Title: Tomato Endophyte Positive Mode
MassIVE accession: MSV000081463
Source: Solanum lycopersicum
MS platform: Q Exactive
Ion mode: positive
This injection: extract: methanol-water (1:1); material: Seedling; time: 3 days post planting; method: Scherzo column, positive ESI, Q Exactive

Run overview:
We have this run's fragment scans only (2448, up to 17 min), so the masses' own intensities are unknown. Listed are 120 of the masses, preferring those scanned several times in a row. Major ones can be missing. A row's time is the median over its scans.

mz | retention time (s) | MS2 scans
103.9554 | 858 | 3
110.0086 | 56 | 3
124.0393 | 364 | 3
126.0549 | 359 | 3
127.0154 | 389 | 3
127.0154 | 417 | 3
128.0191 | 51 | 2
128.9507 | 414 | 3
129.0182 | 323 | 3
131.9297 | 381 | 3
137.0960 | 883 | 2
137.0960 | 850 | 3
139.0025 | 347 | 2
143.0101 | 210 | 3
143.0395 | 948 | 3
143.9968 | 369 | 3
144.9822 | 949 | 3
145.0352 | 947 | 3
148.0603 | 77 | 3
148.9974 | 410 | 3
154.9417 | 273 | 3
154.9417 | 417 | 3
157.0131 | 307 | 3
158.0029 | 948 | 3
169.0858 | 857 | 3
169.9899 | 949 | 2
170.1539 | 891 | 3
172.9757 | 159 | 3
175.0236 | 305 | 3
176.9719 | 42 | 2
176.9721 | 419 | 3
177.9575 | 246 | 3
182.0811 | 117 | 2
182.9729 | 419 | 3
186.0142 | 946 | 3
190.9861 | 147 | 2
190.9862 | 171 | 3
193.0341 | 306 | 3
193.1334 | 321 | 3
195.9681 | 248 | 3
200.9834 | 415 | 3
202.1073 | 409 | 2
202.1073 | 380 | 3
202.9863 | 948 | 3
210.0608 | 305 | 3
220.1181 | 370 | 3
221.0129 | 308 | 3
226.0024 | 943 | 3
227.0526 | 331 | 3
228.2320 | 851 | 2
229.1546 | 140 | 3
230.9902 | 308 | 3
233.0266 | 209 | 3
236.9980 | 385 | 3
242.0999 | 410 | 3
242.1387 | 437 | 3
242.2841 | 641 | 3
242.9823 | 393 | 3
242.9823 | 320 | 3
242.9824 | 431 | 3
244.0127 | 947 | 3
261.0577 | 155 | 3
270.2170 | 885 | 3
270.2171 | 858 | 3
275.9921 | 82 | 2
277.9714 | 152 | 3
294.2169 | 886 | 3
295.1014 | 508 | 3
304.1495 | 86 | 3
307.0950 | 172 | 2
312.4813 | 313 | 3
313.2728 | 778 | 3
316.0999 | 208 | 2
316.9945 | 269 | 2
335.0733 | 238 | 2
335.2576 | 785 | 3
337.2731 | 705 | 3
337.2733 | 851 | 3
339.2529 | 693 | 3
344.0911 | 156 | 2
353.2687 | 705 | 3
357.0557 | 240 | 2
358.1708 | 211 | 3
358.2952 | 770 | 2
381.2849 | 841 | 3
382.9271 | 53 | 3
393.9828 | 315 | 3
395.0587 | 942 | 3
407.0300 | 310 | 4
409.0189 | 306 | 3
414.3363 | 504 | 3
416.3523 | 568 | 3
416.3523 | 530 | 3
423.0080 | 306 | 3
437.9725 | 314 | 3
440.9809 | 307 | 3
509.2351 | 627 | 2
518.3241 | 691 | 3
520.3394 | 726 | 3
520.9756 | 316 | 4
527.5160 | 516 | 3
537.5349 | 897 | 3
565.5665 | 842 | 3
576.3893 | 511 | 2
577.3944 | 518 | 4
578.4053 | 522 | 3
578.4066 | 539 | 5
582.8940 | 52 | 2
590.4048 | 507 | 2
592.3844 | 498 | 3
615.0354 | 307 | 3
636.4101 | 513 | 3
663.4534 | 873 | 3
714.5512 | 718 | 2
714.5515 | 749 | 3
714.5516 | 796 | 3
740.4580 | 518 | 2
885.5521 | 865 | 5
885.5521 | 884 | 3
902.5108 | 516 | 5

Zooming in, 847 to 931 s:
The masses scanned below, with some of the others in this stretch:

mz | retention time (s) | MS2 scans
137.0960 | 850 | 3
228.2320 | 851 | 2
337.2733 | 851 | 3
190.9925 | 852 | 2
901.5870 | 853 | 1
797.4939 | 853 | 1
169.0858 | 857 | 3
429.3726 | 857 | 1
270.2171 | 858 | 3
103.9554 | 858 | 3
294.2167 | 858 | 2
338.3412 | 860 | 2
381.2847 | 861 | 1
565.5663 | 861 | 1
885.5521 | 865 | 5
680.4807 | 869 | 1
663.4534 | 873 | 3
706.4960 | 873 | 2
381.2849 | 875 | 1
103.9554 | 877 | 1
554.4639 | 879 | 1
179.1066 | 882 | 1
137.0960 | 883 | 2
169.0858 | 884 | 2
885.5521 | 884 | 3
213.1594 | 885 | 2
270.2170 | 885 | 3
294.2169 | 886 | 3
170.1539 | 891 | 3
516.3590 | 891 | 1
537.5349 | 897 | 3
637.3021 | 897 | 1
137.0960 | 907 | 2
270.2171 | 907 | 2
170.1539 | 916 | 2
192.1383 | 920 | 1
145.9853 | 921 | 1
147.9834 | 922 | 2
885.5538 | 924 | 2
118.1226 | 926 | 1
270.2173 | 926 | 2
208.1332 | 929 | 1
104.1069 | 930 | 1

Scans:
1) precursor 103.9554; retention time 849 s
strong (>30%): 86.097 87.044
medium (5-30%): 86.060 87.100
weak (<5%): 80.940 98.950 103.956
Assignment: No confident match or formula.

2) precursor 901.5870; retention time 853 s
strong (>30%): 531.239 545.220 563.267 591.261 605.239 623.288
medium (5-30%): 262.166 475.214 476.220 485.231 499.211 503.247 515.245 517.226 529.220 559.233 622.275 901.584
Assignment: Likely formula C56H76N4O6 ([M+H]+, ion C56H77N4O6+). Likely class: Tetrapyrroles and derivatives.
Peak formulas, by exact mass:
- 262.166 C12H24NO5+
- 531.239 C33H31N4O3+
- 559.233 C34H31N4O4+
- 591.261 C35H35N4O5+
- 605.239 C35H33N4O6+
- 623.288 C36H39N4O6+
- 901.584 C56H77N4O6+ precursor

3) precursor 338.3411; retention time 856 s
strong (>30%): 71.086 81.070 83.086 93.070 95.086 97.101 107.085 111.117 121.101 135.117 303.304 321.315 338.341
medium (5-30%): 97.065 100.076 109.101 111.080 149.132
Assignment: Likely formula C22H43NO ([M+H]+, ion C22H44NO+). Likely class: Fatty Acyls.
Peak formulas, by exact mass:
- 71.086 C5H11+
- 81.070 C6H9+
- 83.086 C6H11+
- 93.070 C7H9+
- 95.086 C7H11+
- 97.065 C6H9O+
- 97.101 C7H13+
- 100.076 C5H10NO+
- 107.085 C8H11+
- 109.101 C8H13+
- 111.080 C7H11O+
- 111.117 C8H15+
- 121.101 C9H13+
- 135.117 C10H15+
- 149.132 C11H17+
- 303.304 C22H39+ (H2O + NH3 lost)
- 321.315 C22H41O+ (NH3 lost)
- 338.341 C22H44NO+ precursor

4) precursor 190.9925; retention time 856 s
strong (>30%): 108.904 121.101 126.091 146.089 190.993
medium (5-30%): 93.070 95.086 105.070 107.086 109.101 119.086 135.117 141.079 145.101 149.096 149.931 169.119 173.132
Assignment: Not annotated.

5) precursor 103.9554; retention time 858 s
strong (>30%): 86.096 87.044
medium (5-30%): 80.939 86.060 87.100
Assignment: No annotation.

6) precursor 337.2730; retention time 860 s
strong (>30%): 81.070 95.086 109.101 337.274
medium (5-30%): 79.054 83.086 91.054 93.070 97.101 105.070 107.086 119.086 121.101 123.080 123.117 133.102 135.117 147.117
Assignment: Tentatively the lipid MG 18:2 (C21H38O4, [M+H-H2O]+).
Peak formulas, by exact mass:
- 79.054 C6H7+
- 81.070 C6H9+
- 83.086 C6H11+
- 91.054 C7H7+
- 93.070 C7H9+
- 95.086 C7H11+
- 97.101 C7H13+
- 105.070 C8H9+
- 107.086 C8H11+
- 109.101 C8H13+
- 119.086 C9H11+
- 121.101 C9H13+
- 123.080 C8H11O+
- 123.117 C9H15+
- 133.102 C10H13+
- 135.117 C10H15+
- 147.117 C11H15+
- 337.274 C21H37O3+ precursor

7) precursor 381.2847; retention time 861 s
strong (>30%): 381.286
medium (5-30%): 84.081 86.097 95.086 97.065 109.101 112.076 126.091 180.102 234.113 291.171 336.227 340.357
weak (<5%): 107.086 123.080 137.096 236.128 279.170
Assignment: Tentative composition C20H37N4O3+. A better scan would help confirm this.
Peak formulas, by exact mass:
- 84.081 C5H10N+
- 86.097 C5H12N+
- 95.086 C7H11+
- 97.065 C6H9O+
- 107.086 C8H11+
- 109.101 C8H13+
- 112.076 C6H10NO+
- 123.080 C8H11O+
- 126.091 C7H12NO+
- 137.096 C9H13O+
- 180.102 C10H14NO2+
- 236.128 C13H18NO3+
- 279.170 C15H23N2O3+
- 336.227 C18H30N3O3+ (C2H7N lost)
- 381.286 C20H37N4O3+ precursor
Structure candidates for C20H36N4O3 [M+H]+, most likely first:
- CCCCN1C(=O)C(CC(=O)NCCCN(C)C)CC(C(=O)N(C)C)=C1C: 0.37
- something else: 0.63

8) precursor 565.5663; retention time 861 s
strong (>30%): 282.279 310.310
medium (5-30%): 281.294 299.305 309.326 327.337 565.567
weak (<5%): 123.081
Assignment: Likely N-[2-(hexadecanoylamino)ethyl]octadecanamide, CCCCCCCCCCCCCCCCCC(=O)NCCNC(=O)CCCCCCCCCCCCCCC or a close isomer (C36H72N2O2, [M+H]+). Likely class: Fatty Acyls.
Peak formulas, by exact mass:
- 281.294 C18H37N2+
- 282.279 C18H36NO+
- 299.305 C18H39N2O+
- 309.326 C20H41N2+
- 310.310 C20H40NO+
- 327.337 C20H43N2O+
- 565.567 C36H73N2O2+ precursor

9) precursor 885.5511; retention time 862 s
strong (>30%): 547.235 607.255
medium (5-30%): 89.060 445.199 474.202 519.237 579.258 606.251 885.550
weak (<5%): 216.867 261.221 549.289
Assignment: [M+H]+ of C55H72N4O6; a weak lead is Pheophytin-b, C=Cc1c(C)c2cc3nc(c4c5[nH]c(cc6nc(cc1[nH]2)C(C=O)=C6CC)c(C)c5C(=O)C4C(=O)OC)C(CCC(=O)OCC=C(C)CCCC(C)CCCC(C)CCCC(C)C)C3C or something close to it. Likely class: Tetrapyrroles and derivatives.
Peak formulas, by exact mass:
- 261.221 C18H29O+
- 474.202 C27H28N3O5+
- 519.237 C32H31N4O3+
- 549.289 C39H37N2O+
- 579.258 C34H35N4O5+
- 607.255 C35H35N4O6+
- 885.550 C55H73N4O6+ precursor

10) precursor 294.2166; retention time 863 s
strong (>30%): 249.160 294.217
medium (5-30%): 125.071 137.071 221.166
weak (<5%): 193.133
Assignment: Precursor loses C2H7N to 249.160. Small ions: 137.071 C7H9N2O+, 125.071 C6H9N2O+. Tentative formulas, best first: C16H28N3O2+, score 0.30.

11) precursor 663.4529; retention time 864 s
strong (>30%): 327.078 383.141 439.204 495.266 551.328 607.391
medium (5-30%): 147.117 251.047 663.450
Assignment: Precursor loses C4H8 to 607.391. Tentative formulas, best first: C42H64O4P+, score 0.60. If right, neutral C42H63O4P, [M+H]+. Assuming C42H64O4P+: fragments: 607.391 C38H56O4P+, 551.328 C34H48O4P+, 495.266 C30H40O4P+, 439.204 C26H32O4P+, 383.141 C22H24O4P+, 327.078 C18H16O4P+, 251.047 C12H12O4P+, 147.117 C11H15+.

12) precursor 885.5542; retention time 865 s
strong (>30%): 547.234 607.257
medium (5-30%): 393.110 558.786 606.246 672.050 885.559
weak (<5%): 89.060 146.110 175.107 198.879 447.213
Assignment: [M+H]+ of C55H72N4O6; a weak lead is Pheophytin-b, C=Cc1c(C)c2cc3nc(c4c5[nH]c(cc6nc(cc1[nH]2)C(C=O)=C6CC)c(C)c5C(=O)C4C(=O)OC)C(CCC(=O)OCC=C(C)CCCC(C)CCCC(C)CCCC(C)C)C3C or something close to it. Likely class: Tetrapyrroles and derivatives.
Peak formulas, by exact mass:
- 175.107 C7H15N2O3+
- 547.234 C33H31N4O4+
- 607.257 C35H35N4O6+
- 885.559 C55H73N4O6+ precursor

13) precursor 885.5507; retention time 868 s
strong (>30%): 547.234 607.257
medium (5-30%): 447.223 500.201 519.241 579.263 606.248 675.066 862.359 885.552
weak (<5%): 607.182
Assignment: [M+H]+ of C55H72N4O6; a weak lead is Pheophytin-b, C=Cc1c(C)c2cc3nc(c4c5[nH]c(cc6nc(cc1[nH]2)C(C=O)=C6CC)c(C)c5C(=O)C4C(=O)OC)C(CCC(=O)OCC=C(C)CCCC(C)CCCC(C)CCCC(C)C)C3C or something close to it. Likely class: Tetrapyrroles and derivatives.
Peak formulas, by exact mass:
- 447.223 C22H31N4O6+
- 547.234 C33H31N4O4+
- 606.248 C35H34N4O6+•
- 607.257 C35H35N4O6+
- 885.552 C55H73N4O6+ precursor

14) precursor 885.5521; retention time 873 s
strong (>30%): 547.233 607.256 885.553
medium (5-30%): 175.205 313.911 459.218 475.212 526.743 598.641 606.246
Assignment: [M+H]+ of C55H72N4O6; a weak lead is Pheophytin-b, C=Cc1c(C)c2cc3nc(c4c5[nH]c(cc6nc(cc1[nH]2)C(C=O)=C6CC)c(C)c5C(=O)C4C(=O)OC)C(CCC(=O)OCC=C(C)CCCC(C)CCCC(C)CCCC(C)C)C3C or something close to it. Likely class: Tetrapyrroles and derivatives.
Peak formulas, by exact mass:
- 547.233 C33H31N4O4+
- 607.256 C35H35N4O6+
- 885.553 C55H73N4O6+ precursor

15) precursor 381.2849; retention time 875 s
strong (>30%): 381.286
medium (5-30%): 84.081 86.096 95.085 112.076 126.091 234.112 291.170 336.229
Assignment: Tentative composition C20H37N4O3+. A better scan would help confirm this.
Peak formulas, by exact mass:
- 84.081 C5H10N+
- 86.096 C5H12N+
- 95.085 C7H11+
- 112.076 C6H10NO+
- 126.091 C7H12NO+
- 336.229 C18H30N3O3+ (C2H7N lost)
- 381.286 C20H37N4O3+ precursor
Structure candidates for C20H36N4O3 [M+H]+, most likely first:
- CCCCN1C(=O)C(CC(=O)NCCCN(C)C)CC(C(=O)N(C)C)=C1C: 0.25
- something else: 0.75

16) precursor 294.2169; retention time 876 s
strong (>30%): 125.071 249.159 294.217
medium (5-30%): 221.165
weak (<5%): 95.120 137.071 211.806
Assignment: Precursor loses C2H7N to 249.159. Tentative formulas, best first: C16H28N3O2+, score 0.59. Assuming C16H28N3O2+: fragments: 249.159 C14H21N2O2+, 221.165 C13H21N2O+, 137.071 C7H9N2O+, 125.071 C6H9N2O+.

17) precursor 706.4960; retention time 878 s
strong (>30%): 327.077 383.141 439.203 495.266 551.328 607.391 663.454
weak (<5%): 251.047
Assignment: Tentative formulas, best first: C44H69NO4P+, score 0.14.

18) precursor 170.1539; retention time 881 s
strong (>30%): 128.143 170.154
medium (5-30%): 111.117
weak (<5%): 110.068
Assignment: Likely formula C10H19NO ([M+H]+, ion C10H20NO+).
Peak formulas, by exact mass:
- 111.117 C8H15+ (C2H5NO lost)
- 128.143 C8H18N+ (C2H2O lost)
- 170.154 C10H20NO+ precursor

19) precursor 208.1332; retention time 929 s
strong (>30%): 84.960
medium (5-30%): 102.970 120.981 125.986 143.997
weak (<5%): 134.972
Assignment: Tentative composition C12H18NO2+. Some main peaks are unassigned, so the spectrum may be mixed.

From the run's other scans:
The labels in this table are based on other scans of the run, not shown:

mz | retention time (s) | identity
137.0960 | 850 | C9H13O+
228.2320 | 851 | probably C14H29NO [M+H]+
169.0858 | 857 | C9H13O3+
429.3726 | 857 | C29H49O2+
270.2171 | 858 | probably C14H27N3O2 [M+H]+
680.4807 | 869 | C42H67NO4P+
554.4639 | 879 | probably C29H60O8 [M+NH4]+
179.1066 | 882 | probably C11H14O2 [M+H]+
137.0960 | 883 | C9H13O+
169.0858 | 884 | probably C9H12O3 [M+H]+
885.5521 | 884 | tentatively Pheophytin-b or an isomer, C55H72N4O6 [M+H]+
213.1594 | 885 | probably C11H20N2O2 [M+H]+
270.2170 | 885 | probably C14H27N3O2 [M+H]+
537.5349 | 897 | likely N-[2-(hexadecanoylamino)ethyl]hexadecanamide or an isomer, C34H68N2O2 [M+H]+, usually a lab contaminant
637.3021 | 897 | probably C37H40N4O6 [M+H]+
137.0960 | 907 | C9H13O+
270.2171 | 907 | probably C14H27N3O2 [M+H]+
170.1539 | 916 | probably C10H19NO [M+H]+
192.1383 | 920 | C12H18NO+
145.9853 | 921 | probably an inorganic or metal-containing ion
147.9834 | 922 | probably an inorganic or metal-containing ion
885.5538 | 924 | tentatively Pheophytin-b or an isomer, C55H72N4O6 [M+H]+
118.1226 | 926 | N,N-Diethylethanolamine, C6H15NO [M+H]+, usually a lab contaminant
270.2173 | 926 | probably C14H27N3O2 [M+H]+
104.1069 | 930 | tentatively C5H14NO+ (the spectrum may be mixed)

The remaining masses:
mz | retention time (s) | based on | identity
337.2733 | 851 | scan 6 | tentatively MG 18:2, C21H38O4 [M+H-H2O]+
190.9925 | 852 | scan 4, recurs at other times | no label (perhaps background, or a peak's tail)
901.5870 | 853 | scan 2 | probably C56H76N4O6 [M+H]+
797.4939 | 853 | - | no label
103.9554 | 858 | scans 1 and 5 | no label
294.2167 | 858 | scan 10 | no label
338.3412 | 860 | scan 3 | probably C22H43NO [M+H]+
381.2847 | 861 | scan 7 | tentatively C20H37N4O3+
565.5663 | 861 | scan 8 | likely N-[2-(hexadecanoylamino)ethyl]octadecanamide or an isomer, C36H72N2O2 [M+H]+, usually a lab contaminant
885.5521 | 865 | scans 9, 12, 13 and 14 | tentatively Pheophytin-b or an isomer, C55H72N4O6 [M+H]+
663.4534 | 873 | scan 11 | no label
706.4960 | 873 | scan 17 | no label
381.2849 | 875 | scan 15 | tentatively C20H37N4O3+
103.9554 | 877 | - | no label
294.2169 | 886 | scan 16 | no label
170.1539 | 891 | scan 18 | probably C10H19NO [M+H]+
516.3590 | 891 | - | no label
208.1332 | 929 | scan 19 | tentatively C12H18NO2+ (the spectrum may be mixed)